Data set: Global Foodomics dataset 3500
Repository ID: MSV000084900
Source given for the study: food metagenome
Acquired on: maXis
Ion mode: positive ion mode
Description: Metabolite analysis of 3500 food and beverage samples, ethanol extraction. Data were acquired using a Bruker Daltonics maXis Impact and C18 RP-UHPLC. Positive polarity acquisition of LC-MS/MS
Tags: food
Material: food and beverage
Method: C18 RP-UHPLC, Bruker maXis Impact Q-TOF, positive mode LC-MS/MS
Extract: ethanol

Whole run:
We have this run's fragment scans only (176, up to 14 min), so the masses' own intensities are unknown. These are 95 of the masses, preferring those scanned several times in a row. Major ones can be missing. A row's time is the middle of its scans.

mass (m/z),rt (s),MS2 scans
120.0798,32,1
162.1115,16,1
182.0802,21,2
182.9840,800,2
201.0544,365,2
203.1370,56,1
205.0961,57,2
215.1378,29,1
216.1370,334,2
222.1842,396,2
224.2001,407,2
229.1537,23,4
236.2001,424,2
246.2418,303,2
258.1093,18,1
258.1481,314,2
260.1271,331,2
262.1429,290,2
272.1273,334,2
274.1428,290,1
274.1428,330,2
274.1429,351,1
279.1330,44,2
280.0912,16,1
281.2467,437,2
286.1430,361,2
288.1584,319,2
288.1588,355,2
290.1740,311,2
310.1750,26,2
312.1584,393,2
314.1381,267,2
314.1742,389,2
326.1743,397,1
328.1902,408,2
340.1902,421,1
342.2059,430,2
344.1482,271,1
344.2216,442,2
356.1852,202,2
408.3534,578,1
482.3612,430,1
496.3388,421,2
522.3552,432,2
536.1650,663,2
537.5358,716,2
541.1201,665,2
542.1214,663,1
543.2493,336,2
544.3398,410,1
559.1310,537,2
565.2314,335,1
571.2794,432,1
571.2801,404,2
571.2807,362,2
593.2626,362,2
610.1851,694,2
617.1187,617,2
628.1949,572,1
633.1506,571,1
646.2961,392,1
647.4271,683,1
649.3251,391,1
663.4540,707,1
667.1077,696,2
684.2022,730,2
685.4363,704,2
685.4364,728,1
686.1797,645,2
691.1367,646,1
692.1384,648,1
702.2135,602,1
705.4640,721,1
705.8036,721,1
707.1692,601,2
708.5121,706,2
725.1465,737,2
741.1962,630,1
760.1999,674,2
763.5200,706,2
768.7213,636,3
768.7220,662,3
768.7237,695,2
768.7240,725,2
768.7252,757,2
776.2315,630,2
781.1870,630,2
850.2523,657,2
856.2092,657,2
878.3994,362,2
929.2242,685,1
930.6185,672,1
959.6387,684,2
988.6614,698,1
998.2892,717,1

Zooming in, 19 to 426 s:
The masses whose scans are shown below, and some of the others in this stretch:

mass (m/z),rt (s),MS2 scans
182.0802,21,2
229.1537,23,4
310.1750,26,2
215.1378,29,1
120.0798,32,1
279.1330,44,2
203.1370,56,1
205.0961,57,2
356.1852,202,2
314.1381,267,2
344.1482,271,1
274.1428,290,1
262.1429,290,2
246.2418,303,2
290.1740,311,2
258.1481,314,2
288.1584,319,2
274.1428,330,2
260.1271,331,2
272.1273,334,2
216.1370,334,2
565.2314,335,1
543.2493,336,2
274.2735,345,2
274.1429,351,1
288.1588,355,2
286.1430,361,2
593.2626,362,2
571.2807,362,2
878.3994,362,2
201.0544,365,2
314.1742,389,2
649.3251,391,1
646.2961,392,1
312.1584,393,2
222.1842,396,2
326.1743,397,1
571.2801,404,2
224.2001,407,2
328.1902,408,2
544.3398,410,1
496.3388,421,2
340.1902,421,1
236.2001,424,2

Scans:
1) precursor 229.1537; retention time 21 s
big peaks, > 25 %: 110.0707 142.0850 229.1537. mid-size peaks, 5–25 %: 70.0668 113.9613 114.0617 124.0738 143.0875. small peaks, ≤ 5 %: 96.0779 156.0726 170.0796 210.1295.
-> Likely Tmap, CC(C(=O)N1CCCC1C(=O)[O-])[N+](C)(C)C (C11H21N2O3, [M]+). Estimated probability 0.76.
Ranked candidates for C11H20N2O3 [M]+:
- Tmap, CC(C(=O)N1CCCC1C(=O)[O-])[N+](C)(C)C (0.76)
- other (0.24)
Annotated peaks:
- 124.0738 = C7H10NO+
- 142.0850 = C7H12NO2+ (C4H9NO lost)
- 229.1537 = precursor

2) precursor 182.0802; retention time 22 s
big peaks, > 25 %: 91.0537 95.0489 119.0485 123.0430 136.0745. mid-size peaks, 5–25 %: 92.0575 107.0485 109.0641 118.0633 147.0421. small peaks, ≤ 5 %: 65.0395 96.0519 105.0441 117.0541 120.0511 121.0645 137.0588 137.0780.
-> Putatively Tyrosine (C9H11NO3, [M+H]+): NC(Cc1ccc(O)cc1)C(=O)O.
Annotated peaks:
- 91.0537 = C7H7+ benzyl/tropylium
- 95.0489 = C6H7O+ (C3H5NO2 lost)
- 107.0485 = C7H7O+ hydroxybenzyl
- 109.0641 = C7H9O+ (C2H3NO2 lost)
- 117.0541 = C5H9O3+ (C4H3N lost)
- 118.0633 = C8H8N+ (CH2O2 + H2O lost)
- 119.0485 = C8H7O+ (CH5NO2 lost)
- 121.0645 = C8H9O+ (CH3NO2 lost)
- 123.0430 = C7H7O2+ (C2H5NO lost)
- 136.0745 = C8H10NO+ tyrosine immonium
- 137.0588 = C8H9O2+ (CH3NO lost)
- 147.0421 = C9H7O2+ (H2O + NH3 lost)

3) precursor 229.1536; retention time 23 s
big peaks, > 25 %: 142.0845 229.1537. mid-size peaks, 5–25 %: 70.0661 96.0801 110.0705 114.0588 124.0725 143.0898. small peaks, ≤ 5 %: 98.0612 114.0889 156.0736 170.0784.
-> Likely Tmap, CC(C(=O)N1CCCC1C(=O)[O-])[N+](C)(C)C (C11H21N2O3, [M]+). A better scan would help confirm this. Estimated probability 0.73.
Ranked candidates for C11H20N2O3 [M]+:
- Tmap, CC(C(=O)N1CCCC1C(=O)[O-])[N+](C)(C)C (0.73)
- other (0.27)
Annotated peaks:
- 96.0801 = C6H10N+
- 142.0845 = C7H12NO2+ (C4H9NO lost)
- 229.1537 = precursor

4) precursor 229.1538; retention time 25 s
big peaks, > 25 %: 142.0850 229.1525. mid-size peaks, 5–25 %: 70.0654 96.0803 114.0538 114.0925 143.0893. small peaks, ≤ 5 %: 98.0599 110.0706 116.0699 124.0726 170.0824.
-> [M]+ of C11H21N2O3; best candidate, uncertain: Tmap, CC(C(=O)N1CCCC1C(=O)[O-])[N+](C)(C)C. Estimated probability 0.69.
Ranked candidates:
- Tmap, CC(C(=O)N1CCCC1C(=O)[O-])[N+](C)(C)C as [M]+ (0.69)
- C[N+](C)(C)CCC(=O)N1CCCC1C(=O)O as [M]+ (in silico) (0.03)
- other (0.28)
Annotated peaks:
- 70.0654 = C4H8N+
- 96.0803 = C6H10N+
- 114.0538 = C5H8NO2+
- 142.0850 = C7H12NO2+ (C4H9NO lost)
- 229.1525 = precursor

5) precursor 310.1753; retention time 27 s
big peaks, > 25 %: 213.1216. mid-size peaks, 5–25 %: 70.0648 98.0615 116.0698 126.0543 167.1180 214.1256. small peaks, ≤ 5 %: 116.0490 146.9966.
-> Likely Pro-Pro-Pro, O=C(O)C1CCCN1C(=O)C1CCCN1C(=O)C1CCCN1 or a close isomer (C15H23N3O4, [M+H]+). Estimated probability 0.76. Likely class: Polypeptides.
Annotated peaks:
- 70.0648 = C4H8N+
- 116.0698 = C5H10NO2+
- 126.0543 = C6H8NO2+
- 167.1180 = C9H15N2O+
- 213.1216 = C10H17N2O3+ (C5H7NO lost)

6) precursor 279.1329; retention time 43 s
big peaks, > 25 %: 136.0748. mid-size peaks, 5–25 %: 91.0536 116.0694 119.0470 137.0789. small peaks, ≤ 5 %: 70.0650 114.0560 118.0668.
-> [M+H]+, C14H18N2O4, NC(Cc1ccc(O)cc1)C(=O)N1CCCC1C(=O)O, tyrosyl-proline [level 2].
Annotated peaks:
- 70.0650 = C4H8N+ pyrrolinium (proline/pyrrolidine immonium)
- 91.0536 = C7H7+ benzyl/tropylium
- 116.0694 = C5H10NO2+
- 119.0470 = C8H7O+
- 136.0748 = C8H10NO+ tyrosine immonium

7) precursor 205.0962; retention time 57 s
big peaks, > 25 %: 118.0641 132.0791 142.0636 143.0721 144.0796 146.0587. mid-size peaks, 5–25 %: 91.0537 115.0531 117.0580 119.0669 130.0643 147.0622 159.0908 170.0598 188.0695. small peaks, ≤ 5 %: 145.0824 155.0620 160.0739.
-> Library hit: Tryptophan; C11H12N2O2; [M+H]+; NC(Cc1c[nH]c2ccccc12)C(=O)O.
Annotated peaks:
- 91.0537 = C7H7+
- 115.0531 = C9H7+ (C2H6N2O2 lost)
- 118.0641 = C8H8N+ (C3H5NO2 lost)
- 130.0643 = C9H8N+ indolylmethyl (quinolinium)
- 132.0791 = C9H10N+ (C2H3NO2 lost)
- 142.0636 = C10H8N+ (CH5NO2 lost)
- 144.0796 = C10H10N+ (CH3NO2 lost)
- 146.0587 = C9H8NO+ (C2H5NO lost)
- 159.0908 = C10H11N2+ tryptophan immonium
- 170.0598 = C11H8NO+ (H2O + NH3 lost)
- 188.0695 = C11H10NO2+ (NH3 lost)

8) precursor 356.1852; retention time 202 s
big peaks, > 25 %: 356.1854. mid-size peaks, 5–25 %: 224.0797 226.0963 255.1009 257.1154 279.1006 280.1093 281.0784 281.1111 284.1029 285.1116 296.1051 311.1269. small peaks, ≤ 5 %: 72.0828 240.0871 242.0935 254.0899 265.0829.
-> The ion is C21H26NO4+. Estimated probability 1.00.
Annotated peaks:
- 242.0935 = C18H12N+
- 255.1009 = C16H15O3+
- 257.1154 = C16H17O3+ (C5H9NO lost)
- 279.1006 = C18H15O3+
- 285.1116 = C17H17O4+ (C4H9N lost)
- 311.1269 = C19H19O4+ (C2H7N lost)
- 356.1854 = precursor

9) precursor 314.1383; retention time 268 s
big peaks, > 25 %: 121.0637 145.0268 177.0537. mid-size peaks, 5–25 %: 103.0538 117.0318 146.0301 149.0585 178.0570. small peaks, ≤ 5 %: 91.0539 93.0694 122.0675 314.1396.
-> Putatively feruloyltyramine (C18H19NO4, [M+H]+): COc1cc(C=CC(=O)NCCc2ccc(O)cc2)ccc1O.
Annotated peaks:
- 91.0539 = C7H7+ benzyl/tropylium
- 93.0694 = C7H9+
- 103.0538 = C8H7+
- 117.0318 = C8H5O+
- 121.0637 = C8H9O+
- 145.0268 = C9H5O2+
- 149.0585 = C9H9O2+
- 177.0537 = C10H9O3+ feruloyl acylium
- 314.1396 = precursor

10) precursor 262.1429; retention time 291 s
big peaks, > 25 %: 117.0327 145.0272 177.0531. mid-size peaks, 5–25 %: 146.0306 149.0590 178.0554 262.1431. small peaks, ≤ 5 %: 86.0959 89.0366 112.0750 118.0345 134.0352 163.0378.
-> The ion is C15H20NO3+. Estimated probability 1.00.
Annotated peaks:
- 117.0327 = C8H5O+
- 145.0272 = C9H5O2+
- 149.0590 = C9H9O2+
- 177.0531 = C10H9O3+ (C5H11N lost)
- 262.1431 = precursor

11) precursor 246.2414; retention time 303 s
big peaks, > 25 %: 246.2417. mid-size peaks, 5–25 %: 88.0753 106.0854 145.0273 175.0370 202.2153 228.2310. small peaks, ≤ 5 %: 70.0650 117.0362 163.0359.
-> The ion is C14H32NO2+. Estimated probability 1.00.
Annotated peaks:
- 202.2153 = C12H28NO+ (C2H4O lost)
- 228.2310 = C14H30NO+ (H2O lost)
- 246.2417 = precursor

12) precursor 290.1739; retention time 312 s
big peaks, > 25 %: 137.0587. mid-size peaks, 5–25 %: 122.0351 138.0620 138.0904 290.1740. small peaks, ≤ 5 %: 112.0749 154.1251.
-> The ion is C17H24NO3+. Estimated probability 0.99.
Annotated peaks:
- 137.0587 = C8H9O2+
- 138.0904 = C8H12NO+
- 290.1740 = precursor

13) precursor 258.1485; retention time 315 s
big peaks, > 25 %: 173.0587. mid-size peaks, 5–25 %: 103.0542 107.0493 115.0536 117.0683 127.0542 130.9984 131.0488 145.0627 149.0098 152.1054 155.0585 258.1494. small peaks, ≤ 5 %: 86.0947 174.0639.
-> The ion is C16H20NO2+. Estimated probability 1.00.
Annotated peaks:
- 103.0542 = C8H7+
- 107.0493 = C7H7O+
- 115.0536 = C9H7+
- 117.0683 = C9H9+
- 127.0542 = C10H7+
- 131.0488 = C9H7O+
- 145.0627 = C10H9O+
- 152.1054 = C9H14NO+
- 173.0587 = C11H9O2+ (C5H11N lost)
- 258.1494 = precursor

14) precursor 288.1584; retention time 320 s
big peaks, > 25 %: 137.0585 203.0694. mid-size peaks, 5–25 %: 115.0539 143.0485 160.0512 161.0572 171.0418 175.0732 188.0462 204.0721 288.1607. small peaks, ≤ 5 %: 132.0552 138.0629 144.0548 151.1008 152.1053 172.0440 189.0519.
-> The ion is C17H22NO3+. Estimated probability 1.00.
Annotated peaks:
- 115.0539 = C9H7+
- 137.0585 = C8H9O2+
- 143.0485 = C10H7O+
- 161.0572 = C10H9O2+
- 171.0418 = C11H7O2+
- 175.0732 = C11H11O2+
- 203.0694 = C12H11O3+ (C5H11N lost)
- 288.1607 = precursor

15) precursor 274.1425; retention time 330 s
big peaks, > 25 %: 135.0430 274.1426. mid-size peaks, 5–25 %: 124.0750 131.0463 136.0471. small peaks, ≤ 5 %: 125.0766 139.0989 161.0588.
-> Likely Piperamide-C5:1, O=C(C=CCCc1ccc2c(c1)OCO2)N1CCCC1 (C16H19NO3, [M+H]+). Estimated probability 0.71.
Ranked candidates for C16H19NO3 [M+H]+:
- Piperamide-C5:1, O=C(C=CCCc1ccc2c(c1)OCO2)N1CCCC1 (0.71)
- other (0.29)
Annotated peaks:
- 124.0750 = C7H10NO+
- 135.0430 = C8H7O2+ methylenedioxybenzyl or methoxybenzoyl
- 161.0588 = C10H9O2+
- 274.1426 = precursor

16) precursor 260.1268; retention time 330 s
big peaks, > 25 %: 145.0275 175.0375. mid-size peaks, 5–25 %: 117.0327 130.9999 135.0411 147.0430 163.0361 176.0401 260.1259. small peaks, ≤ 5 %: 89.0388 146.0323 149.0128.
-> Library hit: Ilepcimide; C15H17NO3; [M+H]+; O=C(C=Cc1ccc2c(c1)OCO2)N1CCCCC1.
Annotated peaks:
- 89.0388 = C7H5+
- 117.0327 = C8H5O+
- 145.0275 = C9H5O2+
- 147.0430 = C9H7O2+ coumaroyl acylium
- 175.0375 = C10H7O3+ (C5H11N lost)
- 260.1259 = precursor

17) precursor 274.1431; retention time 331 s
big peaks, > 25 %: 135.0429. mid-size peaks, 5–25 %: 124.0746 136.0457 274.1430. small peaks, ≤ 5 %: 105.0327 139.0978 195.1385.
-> Likely Piperamide-C5:1, O=C(C=CCCc1ccc2c(c1)OCO2)N1CCCC1 (C16H19NO3, [M+H]+). Estimated probability 0.71. Likely class: Benzodioxoles.
Ranked candidates for C16H19NO3 [M+H]+:
- Piperamide-C5:1, O=C(C=CCCc1ccc2c(c1)OCO2)N1CCCC1 (0.71)
- other (0.29)
Annotated peaks:
- 124.0746 = C7H10NO+
- 135.0429 = C8H7O2+ methylenedioxybenzyl or methoxybenzoyl
- 274.1430 = precursor

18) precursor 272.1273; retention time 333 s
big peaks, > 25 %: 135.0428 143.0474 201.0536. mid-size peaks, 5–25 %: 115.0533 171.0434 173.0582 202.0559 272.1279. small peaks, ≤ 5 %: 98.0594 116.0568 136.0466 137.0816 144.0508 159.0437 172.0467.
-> Neutral formula C16H17NO3 ([M+H]+); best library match Piperyline, SMILES O=C(C=CC=Cc1ccc2c(c1)OCO2)N1CCCC1.
Annotated peaks:
- 98.0594 = C5H8NO+
- 115.0533 = C9H7+
- 135.0428 = C8H7O2+
- 143.0474 = C10H7O+
- 159.0437 = C10H7O2+
- 171.0434 = C11H7O2+
- 173.0582 = C11H9O2+ (C5H9NO lost)
- 201.0536 = C12H9O3+ (C4H9N lost)
- 272.1279 = precursor

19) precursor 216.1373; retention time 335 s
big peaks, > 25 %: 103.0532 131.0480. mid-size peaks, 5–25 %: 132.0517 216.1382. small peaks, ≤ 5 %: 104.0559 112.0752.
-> The ion is C14H18NO+. Estimated probability 1.00.
Annotated peaks:
- 103.0532 = C8H7+
- 131.0480 = C9H7O+ (C5H11N lost)
- 216.1382 = precursor

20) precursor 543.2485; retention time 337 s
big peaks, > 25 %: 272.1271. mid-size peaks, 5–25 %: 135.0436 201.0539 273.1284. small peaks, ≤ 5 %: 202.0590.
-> Elutes with scan 18, and together they fit one molecule, C16H17NO3, as [M+H]+ there and [2M+H]+ here. That would make the ion C32H35N2O6+.
Annotated peaks:
- 135.0436 = C8H7O2+
- 201.0539 = C12H9O3+
- 272.1271 = C16H18NO3+

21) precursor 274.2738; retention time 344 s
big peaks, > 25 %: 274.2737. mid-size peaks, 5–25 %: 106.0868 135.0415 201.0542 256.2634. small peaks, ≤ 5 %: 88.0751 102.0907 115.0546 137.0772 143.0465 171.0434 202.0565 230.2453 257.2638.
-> The ion is C16H36NO2+. Estimated probability 1.00. Likely class: Fatty Acyls.
Annotated peaks:
- 230.2453 = C14H32NO+ (C2H4O lost)
- 256.2634 = C16H34NO+ (H2O lost)
- 274.2737 = precursor

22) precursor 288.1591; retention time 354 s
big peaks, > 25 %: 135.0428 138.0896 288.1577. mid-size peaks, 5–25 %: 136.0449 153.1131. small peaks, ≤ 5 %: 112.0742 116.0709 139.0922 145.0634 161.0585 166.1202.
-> [M+H]+, C17H21NO3, O=C(C=CCCc1ccc2c(c1)OCO2)N1CCCCC1, Piperanine [level 2].
Annotated peaks:
- 135.0428 = C8H7O2+ methylenedioxybenzyl or methoxybenzoyl
- 138.0896 = C8H12NO+
- 161.0585 = C10H9O2+
- 166.1202 = C10H16NO+
- 288.1577 = precursor

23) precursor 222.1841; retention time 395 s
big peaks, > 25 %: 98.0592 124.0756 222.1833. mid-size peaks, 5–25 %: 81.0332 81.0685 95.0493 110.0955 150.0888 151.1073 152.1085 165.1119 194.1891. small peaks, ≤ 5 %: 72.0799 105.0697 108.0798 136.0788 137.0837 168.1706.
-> Probably FA 10:2 amide of pyrrolidine, C14H23NO, as [M+H]+. Estimated probability 0.81.
Annotated peaks:
- 72.0799 = C4H10N+
- 81.0332 = C5H5O+
- 81.0685 = C6H9+
- 95.0493 = C6H7O+
- 98.0592 = C5H8NO+
- 105.0697 = C8H9+
- 108.0798 = C7H10N+
- 110.0955 = C7H12N+
- 124.0756 = C7H10NO+ (C7H14 lost)
- 194.1891 = C13H24N+ (CO lost)
- 222.1833 = precursor

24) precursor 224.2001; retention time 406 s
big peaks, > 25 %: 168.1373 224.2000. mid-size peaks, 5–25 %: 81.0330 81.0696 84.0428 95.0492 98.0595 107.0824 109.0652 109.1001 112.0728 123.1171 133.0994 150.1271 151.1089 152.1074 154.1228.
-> Probably FA 10:2 amide of isobutylamine, C14H25NO, as [M+H]+. Estimated probability 0.75.
Annotated peaks:
- 81.0330 = C5H5O+
- 81.0696 = C6H9+
- 84.0428 = C4H6NO+
- 95.0492 = C6H7O+
- 98.0595 = C5H8NO+
- 109.0652 = C7H9O+
- 109.1001 = C8H13+
- 123.1171 = C9H15+
- 150.1271 = C10H16N+ (C4H10O lost)
- 154.1228 = C9H16NO+ (C5H10 lost)
- 168.1373 = C10H18NO+ (C4H8 lost)
- 224.2000 = precursor

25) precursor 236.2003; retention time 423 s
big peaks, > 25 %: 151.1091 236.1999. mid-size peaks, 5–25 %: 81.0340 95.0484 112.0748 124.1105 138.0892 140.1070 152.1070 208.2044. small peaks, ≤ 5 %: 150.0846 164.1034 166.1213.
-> Ion formula probably C15H26NO+. Estimated probability 0.77.
Annotated peaks:
- 81.0340 = C5H5O+
- 95.0484 = C6H7O+
- 112.0748 = C6H10NO+
- 124.1105 = C8H14N+
- 138.0892 = C8H12NO+ (C7H14 lost)
- 140.1070 = C8H14NO+ (C7H12 lost)
- 152.1070 = C9H14NO+ (C6H12 lost)
- 166.1213 = C10H16NO+ (C5H10 lost)
- 208.2044 = C14H26N+ (CO lost)
- 236.1999 = precursor

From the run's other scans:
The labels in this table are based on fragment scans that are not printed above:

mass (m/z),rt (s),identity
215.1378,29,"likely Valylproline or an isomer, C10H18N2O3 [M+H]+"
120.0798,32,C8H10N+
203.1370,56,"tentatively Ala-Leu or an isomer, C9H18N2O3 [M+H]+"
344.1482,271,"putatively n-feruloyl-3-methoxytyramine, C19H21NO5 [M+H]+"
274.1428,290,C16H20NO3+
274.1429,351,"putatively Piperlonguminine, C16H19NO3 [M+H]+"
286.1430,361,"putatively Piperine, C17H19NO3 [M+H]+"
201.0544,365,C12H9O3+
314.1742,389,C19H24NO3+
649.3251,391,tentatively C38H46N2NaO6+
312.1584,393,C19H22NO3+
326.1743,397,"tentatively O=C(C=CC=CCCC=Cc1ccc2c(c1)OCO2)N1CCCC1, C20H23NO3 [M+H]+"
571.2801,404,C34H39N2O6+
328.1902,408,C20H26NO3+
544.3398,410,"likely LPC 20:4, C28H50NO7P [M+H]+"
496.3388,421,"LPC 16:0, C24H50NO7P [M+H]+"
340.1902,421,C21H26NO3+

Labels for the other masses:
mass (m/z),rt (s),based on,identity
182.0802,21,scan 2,"putatively Tyrosine, C9H11NO3 [M+H]+"
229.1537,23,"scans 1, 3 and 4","likely Tmap, C11H21N2O3 [M]+"
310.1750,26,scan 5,"likely Pro-Pro-Pro or an isomer, C15H23N3O4 [M+H]+"
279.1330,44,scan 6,"putatively tyrosyl-proline, C14H18N2O4 [M+H]+"
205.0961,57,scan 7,"putatively Tryptophan, C11H12N2O2 [M+H]+"
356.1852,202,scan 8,C21H26NO4+
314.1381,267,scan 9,"putatively feruloyltyramine, C18H19NO4 [M+H]+"
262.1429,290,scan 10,C15H20NO3+
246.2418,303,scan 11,C14H32NO2+
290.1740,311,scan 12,C17H24NO3+
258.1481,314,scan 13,C16H20NO2+
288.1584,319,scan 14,C17H22NO3+
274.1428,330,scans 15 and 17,"likely Piperamide-C5:1, C16H19NO3 [M+H]+"
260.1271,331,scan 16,"putatively Ilepcimide, C15H17NO3 [M+H]+"
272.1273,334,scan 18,"putatively Piperyline, C16H17NO3 [M+H]+"
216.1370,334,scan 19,C14H18NO+
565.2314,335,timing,probably [2M+Na]+ of the molecule that gives 272.1273 (putatively Piperyline)
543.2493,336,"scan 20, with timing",probably [2M+H]+ of the molecule that gives 272.1273 (putatively Piperyline)
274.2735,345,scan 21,C16H36NO2+
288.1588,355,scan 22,"putatively Piperanine, C17H21NO3 [M+H]+"
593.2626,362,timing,probably [2M+Na]+ of the molecule that gives 286.1430 (putatively Piperine)
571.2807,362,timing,probably [2M+H]+ of the molecule that gives 286.1430 (putatively Piperine)
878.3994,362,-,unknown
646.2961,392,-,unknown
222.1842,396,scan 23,"likely FA 10:2 amide of pyrrolidine, C14H23NO [M+H]+"
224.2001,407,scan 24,"likely FA 10:2 amide of isobutylamine, C14H25NO [M+H]+"
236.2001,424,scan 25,tentatively C15H26NO+

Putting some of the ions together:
- At 334 s, 3 masses probably come from one molecule, putatively Piperyline (C16H17NO3): 272.1273 [M+H]+, 543.2493 [2M+H]+ and 565.2314 [2M+Na]+.
- At 361 s, 3 masses probably come from one molecule, putatively Piperine (C17H19NO3): 286.1430 [M+H]+, 571.2807 [2M+H]+ and 593.2626 [2M+Na]+.